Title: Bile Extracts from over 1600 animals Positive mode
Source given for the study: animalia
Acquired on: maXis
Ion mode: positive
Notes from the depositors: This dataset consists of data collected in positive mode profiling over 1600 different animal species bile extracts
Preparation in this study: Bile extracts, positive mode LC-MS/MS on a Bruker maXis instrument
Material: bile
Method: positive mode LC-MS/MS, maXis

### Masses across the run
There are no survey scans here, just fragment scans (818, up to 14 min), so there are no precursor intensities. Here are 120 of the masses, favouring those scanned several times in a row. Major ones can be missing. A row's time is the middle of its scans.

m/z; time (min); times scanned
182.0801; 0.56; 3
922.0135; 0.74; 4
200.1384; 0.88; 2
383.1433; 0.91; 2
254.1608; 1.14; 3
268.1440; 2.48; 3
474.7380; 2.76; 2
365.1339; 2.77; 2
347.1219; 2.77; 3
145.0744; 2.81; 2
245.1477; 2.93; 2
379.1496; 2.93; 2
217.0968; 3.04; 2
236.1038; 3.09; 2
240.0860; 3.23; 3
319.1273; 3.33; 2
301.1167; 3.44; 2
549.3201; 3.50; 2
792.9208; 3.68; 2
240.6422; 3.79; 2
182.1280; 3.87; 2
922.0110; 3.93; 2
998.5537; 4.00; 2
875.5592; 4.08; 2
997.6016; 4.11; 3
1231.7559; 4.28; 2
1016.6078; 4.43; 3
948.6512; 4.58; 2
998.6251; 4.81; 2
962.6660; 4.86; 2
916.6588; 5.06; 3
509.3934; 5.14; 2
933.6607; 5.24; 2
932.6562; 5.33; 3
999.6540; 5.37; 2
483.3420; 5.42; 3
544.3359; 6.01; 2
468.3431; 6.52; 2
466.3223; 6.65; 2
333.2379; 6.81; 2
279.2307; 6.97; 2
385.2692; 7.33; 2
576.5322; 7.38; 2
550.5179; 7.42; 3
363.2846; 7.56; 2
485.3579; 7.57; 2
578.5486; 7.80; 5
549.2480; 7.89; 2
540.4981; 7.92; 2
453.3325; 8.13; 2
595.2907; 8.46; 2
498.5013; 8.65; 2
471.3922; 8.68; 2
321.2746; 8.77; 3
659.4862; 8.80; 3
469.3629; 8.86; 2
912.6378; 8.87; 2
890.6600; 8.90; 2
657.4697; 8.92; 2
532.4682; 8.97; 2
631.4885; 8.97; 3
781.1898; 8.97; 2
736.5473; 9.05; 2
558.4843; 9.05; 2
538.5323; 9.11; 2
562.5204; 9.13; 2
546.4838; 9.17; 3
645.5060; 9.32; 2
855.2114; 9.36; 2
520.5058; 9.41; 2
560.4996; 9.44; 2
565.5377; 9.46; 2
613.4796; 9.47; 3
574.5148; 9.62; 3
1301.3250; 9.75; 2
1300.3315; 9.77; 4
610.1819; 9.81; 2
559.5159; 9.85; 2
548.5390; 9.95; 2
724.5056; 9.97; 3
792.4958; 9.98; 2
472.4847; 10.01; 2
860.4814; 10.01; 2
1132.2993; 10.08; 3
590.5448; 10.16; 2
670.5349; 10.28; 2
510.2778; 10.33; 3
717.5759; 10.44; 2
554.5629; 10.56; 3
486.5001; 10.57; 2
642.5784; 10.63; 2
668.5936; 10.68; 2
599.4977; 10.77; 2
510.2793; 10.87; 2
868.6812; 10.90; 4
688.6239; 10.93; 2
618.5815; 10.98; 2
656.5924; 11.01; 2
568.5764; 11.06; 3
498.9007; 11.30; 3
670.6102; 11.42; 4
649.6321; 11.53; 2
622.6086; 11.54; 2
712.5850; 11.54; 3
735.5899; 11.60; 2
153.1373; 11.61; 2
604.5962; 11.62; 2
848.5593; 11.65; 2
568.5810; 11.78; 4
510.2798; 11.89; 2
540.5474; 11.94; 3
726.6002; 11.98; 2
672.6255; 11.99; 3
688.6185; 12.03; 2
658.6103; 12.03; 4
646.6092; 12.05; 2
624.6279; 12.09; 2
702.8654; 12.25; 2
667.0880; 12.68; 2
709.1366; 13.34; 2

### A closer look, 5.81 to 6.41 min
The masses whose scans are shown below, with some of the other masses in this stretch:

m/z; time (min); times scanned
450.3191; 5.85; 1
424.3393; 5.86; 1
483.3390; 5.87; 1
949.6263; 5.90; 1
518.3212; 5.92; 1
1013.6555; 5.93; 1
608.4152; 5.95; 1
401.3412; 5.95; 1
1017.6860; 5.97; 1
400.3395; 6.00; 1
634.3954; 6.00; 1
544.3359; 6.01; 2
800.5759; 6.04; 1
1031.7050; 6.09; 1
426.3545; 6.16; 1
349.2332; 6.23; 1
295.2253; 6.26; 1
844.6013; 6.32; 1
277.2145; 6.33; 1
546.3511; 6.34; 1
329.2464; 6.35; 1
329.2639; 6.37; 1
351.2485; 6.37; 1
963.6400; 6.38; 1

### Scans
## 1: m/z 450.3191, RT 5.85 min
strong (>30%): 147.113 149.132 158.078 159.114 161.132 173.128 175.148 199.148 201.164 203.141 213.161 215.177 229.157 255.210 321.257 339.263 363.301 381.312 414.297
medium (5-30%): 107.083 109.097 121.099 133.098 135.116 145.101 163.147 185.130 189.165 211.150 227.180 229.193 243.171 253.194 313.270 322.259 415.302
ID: Likely Glycoursodeoxycholic acid, CC(CCC(=O)NCC(=O)O)C1CCC2C3C(O)CC4CC(O)CCC4(C)C3CCC12C (C26H43NO5, [M+H]+). Estimated probability 0.78. Class: Steroids and steroid derivatives. A better scan would help confirm this.
Annotated peaks:
  m/z 414.297 C26H40NO3+ (loss of 2 H2O)
  m/z 339.263 C24H35O+
  m/z 321.257 C24H33+
  m/z 313.270 C19H37O3+
  m/z 255.210 C19H27+
  m/z 229.193 C17H25+
  m/z 229.157 C16H21O+
  m/z 227.180 C17H23+
  m/z 215.177 C16H23+
  m/z 213.161 C16H21+
  m/z 203.141 C14H19O+
  m/z 201.164 C15H21+
  m/z 199.148 C15H19+
  m/z 185.130 C14H17+
  m/z 175.148 C13H19+
  m/z 163.147 C12H19+
  m/z 161.132 C12H17+
  m/z 149.132 C11H17+
  m/z 145.101 C11H13+
  m/z 135.116 C10H15+
  m/z 121.099 C9H13+
Possible structures for C26H43NO5 [M+H]+ (probability):
  Glycoursodeoxycholic acid, CC(CCC(=O)NCC(=O)O)C1CCC2C3C(O)CC4CC(O)CCC4(C)C3CCC12C 0.78
  glycodeoxycholic acid, CC(CCC(=O)NCC(=O)O)C1CCC2C3CCC4CC(O)CCC4(C)C3CC(O)C12C 0.03
  not listed 0.19

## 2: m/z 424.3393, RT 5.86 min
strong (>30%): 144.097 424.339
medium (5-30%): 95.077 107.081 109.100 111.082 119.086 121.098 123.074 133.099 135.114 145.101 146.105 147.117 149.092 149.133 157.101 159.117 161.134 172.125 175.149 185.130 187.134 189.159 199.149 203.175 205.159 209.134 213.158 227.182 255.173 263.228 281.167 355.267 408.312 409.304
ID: Best ion formula, uncertain: C25H46NO4+.

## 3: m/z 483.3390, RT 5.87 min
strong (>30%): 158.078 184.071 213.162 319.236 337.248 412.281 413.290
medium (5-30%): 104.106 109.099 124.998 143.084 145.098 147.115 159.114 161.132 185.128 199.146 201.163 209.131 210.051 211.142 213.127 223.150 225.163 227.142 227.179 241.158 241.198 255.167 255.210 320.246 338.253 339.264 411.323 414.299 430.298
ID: By mass alone: 161.132 C12H17+, 104.106 C5H14NO+.

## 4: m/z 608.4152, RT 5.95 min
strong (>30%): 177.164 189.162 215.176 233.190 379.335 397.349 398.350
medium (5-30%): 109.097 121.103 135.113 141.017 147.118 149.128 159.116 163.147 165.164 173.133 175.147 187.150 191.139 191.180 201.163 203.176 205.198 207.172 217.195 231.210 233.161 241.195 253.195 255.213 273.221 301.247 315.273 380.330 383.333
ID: Best ion formula, uncertain: C34H58NO8+. Estimated probability 0.57.
Annotated peaks:
  m/z 380.330 C27H42N+
  m/z 379.335 C28H43+
  m/z 273.221 C19H29O+
  m/z 253.195 C19H25+
  m/z 241.195 C18H25+
  m/z 233.190 C16H25O+
  m/z 231.210 C17H27+
  m/z 217.195 C16H25+
  m/z 207.172 C14H23O+
  m/z 201.163 C15H21+
  m/z 191.180 C14H23+
  m/z 189.162 C14H21+
  m/z 177.164 C13H21+
  m/z 175.147 C13H19+
  m/z 173.133 C13H17+
  m/z 165.164 C12H21+
  m/z 163.147 C12H19+
  m/z 159.116 C12H15+
  m/z 141.017 C6H5O4+

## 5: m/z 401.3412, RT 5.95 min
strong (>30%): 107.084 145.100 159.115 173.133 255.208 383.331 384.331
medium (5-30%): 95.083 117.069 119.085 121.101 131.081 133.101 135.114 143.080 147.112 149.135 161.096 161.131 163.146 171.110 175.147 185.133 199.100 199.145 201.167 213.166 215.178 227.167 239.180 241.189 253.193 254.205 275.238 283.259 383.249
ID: Ion formula C27H45O2+; adduct and structure open. Estimated probability 1.00.
Annotated peaks:
  m/z 383.331 C27H43O+ (loss of H2O)
  m/z 283.259 C18H35O2+
  m/z 275.238 C19H31O+
  m/z 255.208 C19H27+
  m/z 215.178 C16H23+
  m/z 199.145 C15H19+
  m/z 185.133 C14H17+
  m/z 175.147 C13H19+
  m/z 163.146 C12H19+
  m/z 161.131 C12H17+
  m/z 161.096 C11H13O+
  m/z 159.115 C12H15+
  m/z 145.100 C11H13+
  m/z 133.101 C10H13+
  m/z 121.101 C9H13+
  m/z 119.085 C9H11+
  m/z 117.069 C9H9+
  m/z 107.084 C8H11+

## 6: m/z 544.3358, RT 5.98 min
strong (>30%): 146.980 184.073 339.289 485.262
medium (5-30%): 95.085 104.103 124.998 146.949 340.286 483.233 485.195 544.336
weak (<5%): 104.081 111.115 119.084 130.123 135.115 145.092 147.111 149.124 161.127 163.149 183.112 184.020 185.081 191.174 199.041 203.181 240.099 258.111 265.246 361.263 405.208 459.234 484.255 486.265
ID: Ion formula C26H52NNaO7P+; adduct and structure open. Estimated probability 0.95.
Annotated peaks:
  m/z 544.336 C26H52NNaO7P+ (precursor)
  m/z 485.262 C23H43NaO7P+ (loss of C3H9N)
  m/z 339.289 C21H39O3+
  m/z 146.980 C2H5NaO4P+
  m/z 95.085 C7H11+

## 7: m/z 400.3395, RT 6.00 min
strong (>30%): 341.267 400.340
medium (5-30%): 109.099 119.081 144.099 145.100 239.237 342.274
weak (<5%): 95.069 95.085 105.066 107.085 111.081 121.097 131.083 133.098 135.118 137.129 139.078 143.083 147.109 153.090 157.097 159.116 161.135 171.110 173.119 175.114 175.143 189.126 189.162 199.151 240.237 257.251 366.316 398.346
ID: Ion formula C23H46NO4+; adduct and structure open.

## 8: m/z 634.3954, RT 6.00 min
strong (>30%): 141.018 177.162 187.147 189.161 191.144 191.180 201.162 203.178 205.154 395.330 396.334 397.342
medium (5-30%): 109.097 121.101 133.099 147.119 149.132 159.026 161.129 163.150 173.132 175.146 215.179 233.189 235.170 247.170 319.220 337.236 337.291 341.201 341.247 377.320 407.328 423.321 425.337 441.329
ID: Best ion formula, uncertain: C35H56NO9+. Another ion of the same compound would help confirm this. Estimated probability 0.53.
Annotated peaks:
  m/z 425.337 C29H45O2+
  m/z 423.321 C29H43O2+
  m/z 407.328 C29H43O+
  m/z 397.342 C28H45O+
  m/z 395.330 C28H43O+
  m/z 377.320 C28H41+
  m/z 341.247 C23H33O2+
  m/z 337.236 C20H33O4+
  m/z 247.170 C16H23O2+
  m/z 233.189 C16H25O+
  m/z 215.179 C16H23+
  m/z 203.178 C15H23+
  m/z 201.162 C15H21+
  m/z 191.144 C13H19O+
  m/z 189.161 C14H21+
  m/z 187.147 C14H19+
  m/z 177.162 C13H21+
  m/z 175.146 C13H19+
  m/z 173.132 C13H17+
  m/z 149.132 C11H17+
  m/z 141.018 C6H5O4+
  m/z 133.099 C10H13+
  m/z 121.101 C9H13+

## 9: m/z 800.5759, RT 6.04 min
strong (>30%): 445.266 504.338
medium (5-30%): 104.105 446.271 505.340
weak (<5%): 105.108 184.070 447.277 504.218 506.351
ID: Best ion formula, uncertain: C44H83NO9P+. Estimated probability 0.67.
Annotated peaks:
  m/z 504.338 C26H51NO6P+
  m/z 445.266 C23H42O6P+
  m/z 104.105 C5H14NO+

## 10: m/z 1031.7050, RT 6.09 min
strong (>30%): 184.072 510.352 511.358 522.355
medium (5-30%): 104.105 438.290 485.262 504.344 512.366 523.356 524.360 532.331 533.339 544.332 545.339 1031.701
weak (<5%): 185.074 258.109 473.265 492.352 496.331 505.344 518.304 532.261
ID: Best ion formula, uncertain: C49H106N2NaO14P2+. Another ion of the same compound would help confirm this. Estimated probability 0.56.
Annotated peaks:
  m/z 1031.701 C49H106N2NaO14P2+ (precursor)
  m/z 104.105 C5H14NO+

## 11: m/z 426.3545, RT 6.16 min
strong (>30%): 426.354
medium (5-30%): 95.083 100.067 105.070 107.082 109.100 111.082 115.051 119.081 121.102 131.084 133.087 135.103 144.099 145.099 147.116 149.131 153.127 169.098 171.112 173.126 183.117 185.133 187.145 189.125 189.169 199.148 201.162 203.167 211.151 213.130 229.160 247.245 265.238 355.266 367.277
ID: Best ion formula, uncertain: C25H48NO4+. A better scan would help confirm this. Estimated probability 0.88.
Annotated peaks:
  m/z 426.354 C25H48NO4+ (precursor)
  m/z 229.160 C16H21O+
  m/z 201.162 C15H21+
  m/z 199.148 C15H19+
  m/z 189.125 C13H17O+
  m/z 187.145 C14H19+
  m/z 185.133 C14H17+
  m/z 183.117 C14H15+
  m/z 153.127 C10H17O+
  m/z 149.131 C11H17+
  m/z 147.116 C11H15+
  m/z 145.099 C11H13+
  m/z 131.084 C10H11+
  m/z 121.102 C9H13+
  m/z 109.100 C8H13+
  m/z 105.070 C8H9+

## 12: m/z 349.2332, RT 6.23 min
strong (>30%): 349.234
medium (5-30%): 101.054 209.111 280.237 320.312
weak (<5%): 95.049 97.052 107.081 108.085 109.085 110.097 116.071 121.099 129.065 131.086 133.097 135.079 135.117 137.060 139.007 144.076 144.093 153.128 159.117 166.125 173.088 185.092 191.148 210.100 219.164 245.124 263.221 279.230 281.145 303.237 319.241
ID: By mass alone: 135.117 C10H15+, 131.086 C10H11+, 116.071 C5H10NO2+, 110.097 C7H12N+.

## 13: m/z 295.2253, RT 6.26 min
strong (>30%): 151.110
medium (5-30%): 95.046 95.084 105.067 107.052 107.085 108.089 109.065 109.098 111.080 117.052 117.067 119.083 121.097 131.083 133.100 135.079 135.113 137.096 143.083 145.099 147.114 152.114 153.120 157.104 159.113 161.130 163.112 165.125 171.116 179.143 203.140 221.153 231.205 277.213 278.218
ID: Ion formula C18H31O3+; adduct and structure open. A better scan would help confirm this. Estimated probability 0.98.
Annotated peaks:
  m/z 277.213 C18H29O2+ (loss of H2O)
  m/z 221.153 C14H21O2+ (loss of C4H10O)
  m/z 179.143 C12H19O+
  m/z 163.112 C11H15O+
  m/z 151.110 C10H15O+
  m/z 145.099 C11H13+
  m/z 137.096 C9H13O+
  m/z 135.079 C9H11O+
  m/z 133.100 C10H13+
  m/z 111.080 C7H11O+
  m/z 109.065 C7H9O+
  m/z 107.085 C8H11+
  m/z 95.084 C7H11+

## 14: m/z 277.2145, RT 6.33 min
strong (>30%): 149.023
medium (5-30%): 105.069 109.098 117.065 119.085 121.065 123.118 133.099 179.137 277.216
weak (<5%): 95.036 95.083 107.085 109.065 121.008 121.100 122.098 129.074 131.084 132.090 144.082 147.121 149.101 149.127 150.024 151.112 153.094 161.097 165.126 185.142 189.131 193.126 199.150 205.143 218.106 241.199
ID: Ion formula C18H29O2+; adduct and structure open. A better scan would help confirm this. Much of the strong signal is not assigned to this ion.

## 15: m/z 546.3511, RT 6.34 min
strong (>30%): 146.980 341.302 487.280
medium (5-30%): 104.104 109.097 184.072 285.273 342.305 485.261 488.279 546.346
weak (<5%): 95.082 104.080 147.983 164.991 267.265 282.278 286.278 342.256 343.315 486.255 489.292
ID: Likely the lipid LPC 18:0 (C26H54NO7P, [M+Na]+). Estimated probability 0.76.
Annotated peaks:
  m/z 546.346 C26H54NNaO7P+ (precursor)
  m/z 487.280 C23H45NaO7P+ (loss of C3H9N)
  m/z 341.302 C21H41O3+
  m/z 146.980 C2H5NaO4P+

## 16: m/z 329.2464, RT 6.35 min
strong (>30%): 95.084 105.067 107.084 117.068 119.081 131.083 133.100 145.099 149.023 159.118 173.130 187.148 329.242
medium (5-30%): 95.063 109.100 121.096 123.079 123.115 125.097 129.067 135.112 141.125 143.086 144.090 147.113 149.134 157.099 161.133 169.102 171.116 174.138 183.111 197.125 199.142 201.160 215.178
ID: Best ion formula, uncertain: C20H34NaO2+. Another ion of the same compound would help confirm this. Estimated probability 0.59.
Annotated peaks:
  m/z 329.242 C20H34NaO2+ (precursor)
  m/z 187.148 C14H19+
  m/z 171.116 C13H15+
  m/z 161.133 C12H17+
  m/z 143.086 C11H11+
  m/z 141.125 C9H17O+
  m/z 133.100 C10H13+
  m/z 125.097 C8H13O+
  m/z 123.115 C9H15+
  m/z 123.079 C8H11O+

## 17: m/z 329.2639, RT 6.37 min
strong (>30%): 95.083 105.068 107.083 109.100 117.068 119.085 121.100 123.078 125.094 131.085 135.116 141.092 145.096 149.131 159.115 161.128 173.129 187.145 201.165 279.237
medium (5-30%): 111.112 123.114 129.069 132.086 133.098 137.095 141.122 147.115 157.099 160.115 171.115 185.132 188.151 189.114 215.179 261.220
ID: Unassigned.

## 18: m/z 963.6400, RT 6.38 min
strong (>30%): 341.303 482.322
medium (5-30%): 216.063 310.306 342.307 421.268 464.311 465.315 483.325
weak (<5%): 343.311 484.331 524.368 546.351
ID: Ion formula C46H97N2O14P2+; adduct and structure open. Estimated probability 0.95. Class: Glycerophospholipids.
Annotated peaks:
  m/z 310.306 C20H40NO+

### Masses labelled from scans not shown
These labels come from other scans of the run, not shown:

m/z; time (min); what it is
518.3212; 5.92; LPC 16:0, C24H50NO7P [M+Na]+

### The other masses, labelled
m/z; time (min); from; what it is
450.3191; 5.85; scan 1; likely Glycoursodeoxycholic acid, C26H43NO5 [M+H]+
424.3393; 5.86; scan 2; tentatively C25H46NO4+
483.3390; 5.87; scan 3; not assigned
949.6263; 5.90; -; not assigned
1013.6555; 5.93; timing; probably [2M+Na]+ of the molecule that gives 518.3212 (LPC 16:0)
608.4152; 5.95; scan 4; tentatively C34H58NO8+
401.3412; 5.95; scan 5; C27H45O2+
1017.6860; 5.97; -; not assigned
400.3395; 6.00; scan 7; probably C23H46NO4+
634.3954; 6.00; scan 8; tentatively C35H56NO9+
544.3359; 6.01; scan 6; C26H52NNaO7P+
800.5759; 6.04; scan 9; tentatively C44H83NO9P+
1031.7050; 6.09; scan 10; tentatively C49H106N2NaO14P2+
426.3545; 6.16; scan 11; tentatively C25H48NO4+
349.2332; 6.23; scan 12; not assigned
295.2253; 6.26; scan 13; probably C18H31O3+
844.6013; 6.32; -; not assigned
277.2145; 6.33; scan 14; probably C18H29O2+ (the spectrum may be mixed)
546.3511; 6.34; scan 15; likely LPC 18:0, C26H54NO7P [M+Na]+
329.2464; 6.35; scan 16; tentatively C20H34NaO2+
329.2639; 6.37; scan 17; not assigned
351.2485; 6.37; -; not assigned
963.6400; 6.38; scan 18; C46H97N2O14P2+

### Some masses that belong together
- At 5.92 min, 2 masses probably come from one molecule, LPC 16:0 (C24H50NO7P): 518.3212 [M+Na]+ and 1013.6555 [2M+Na]+.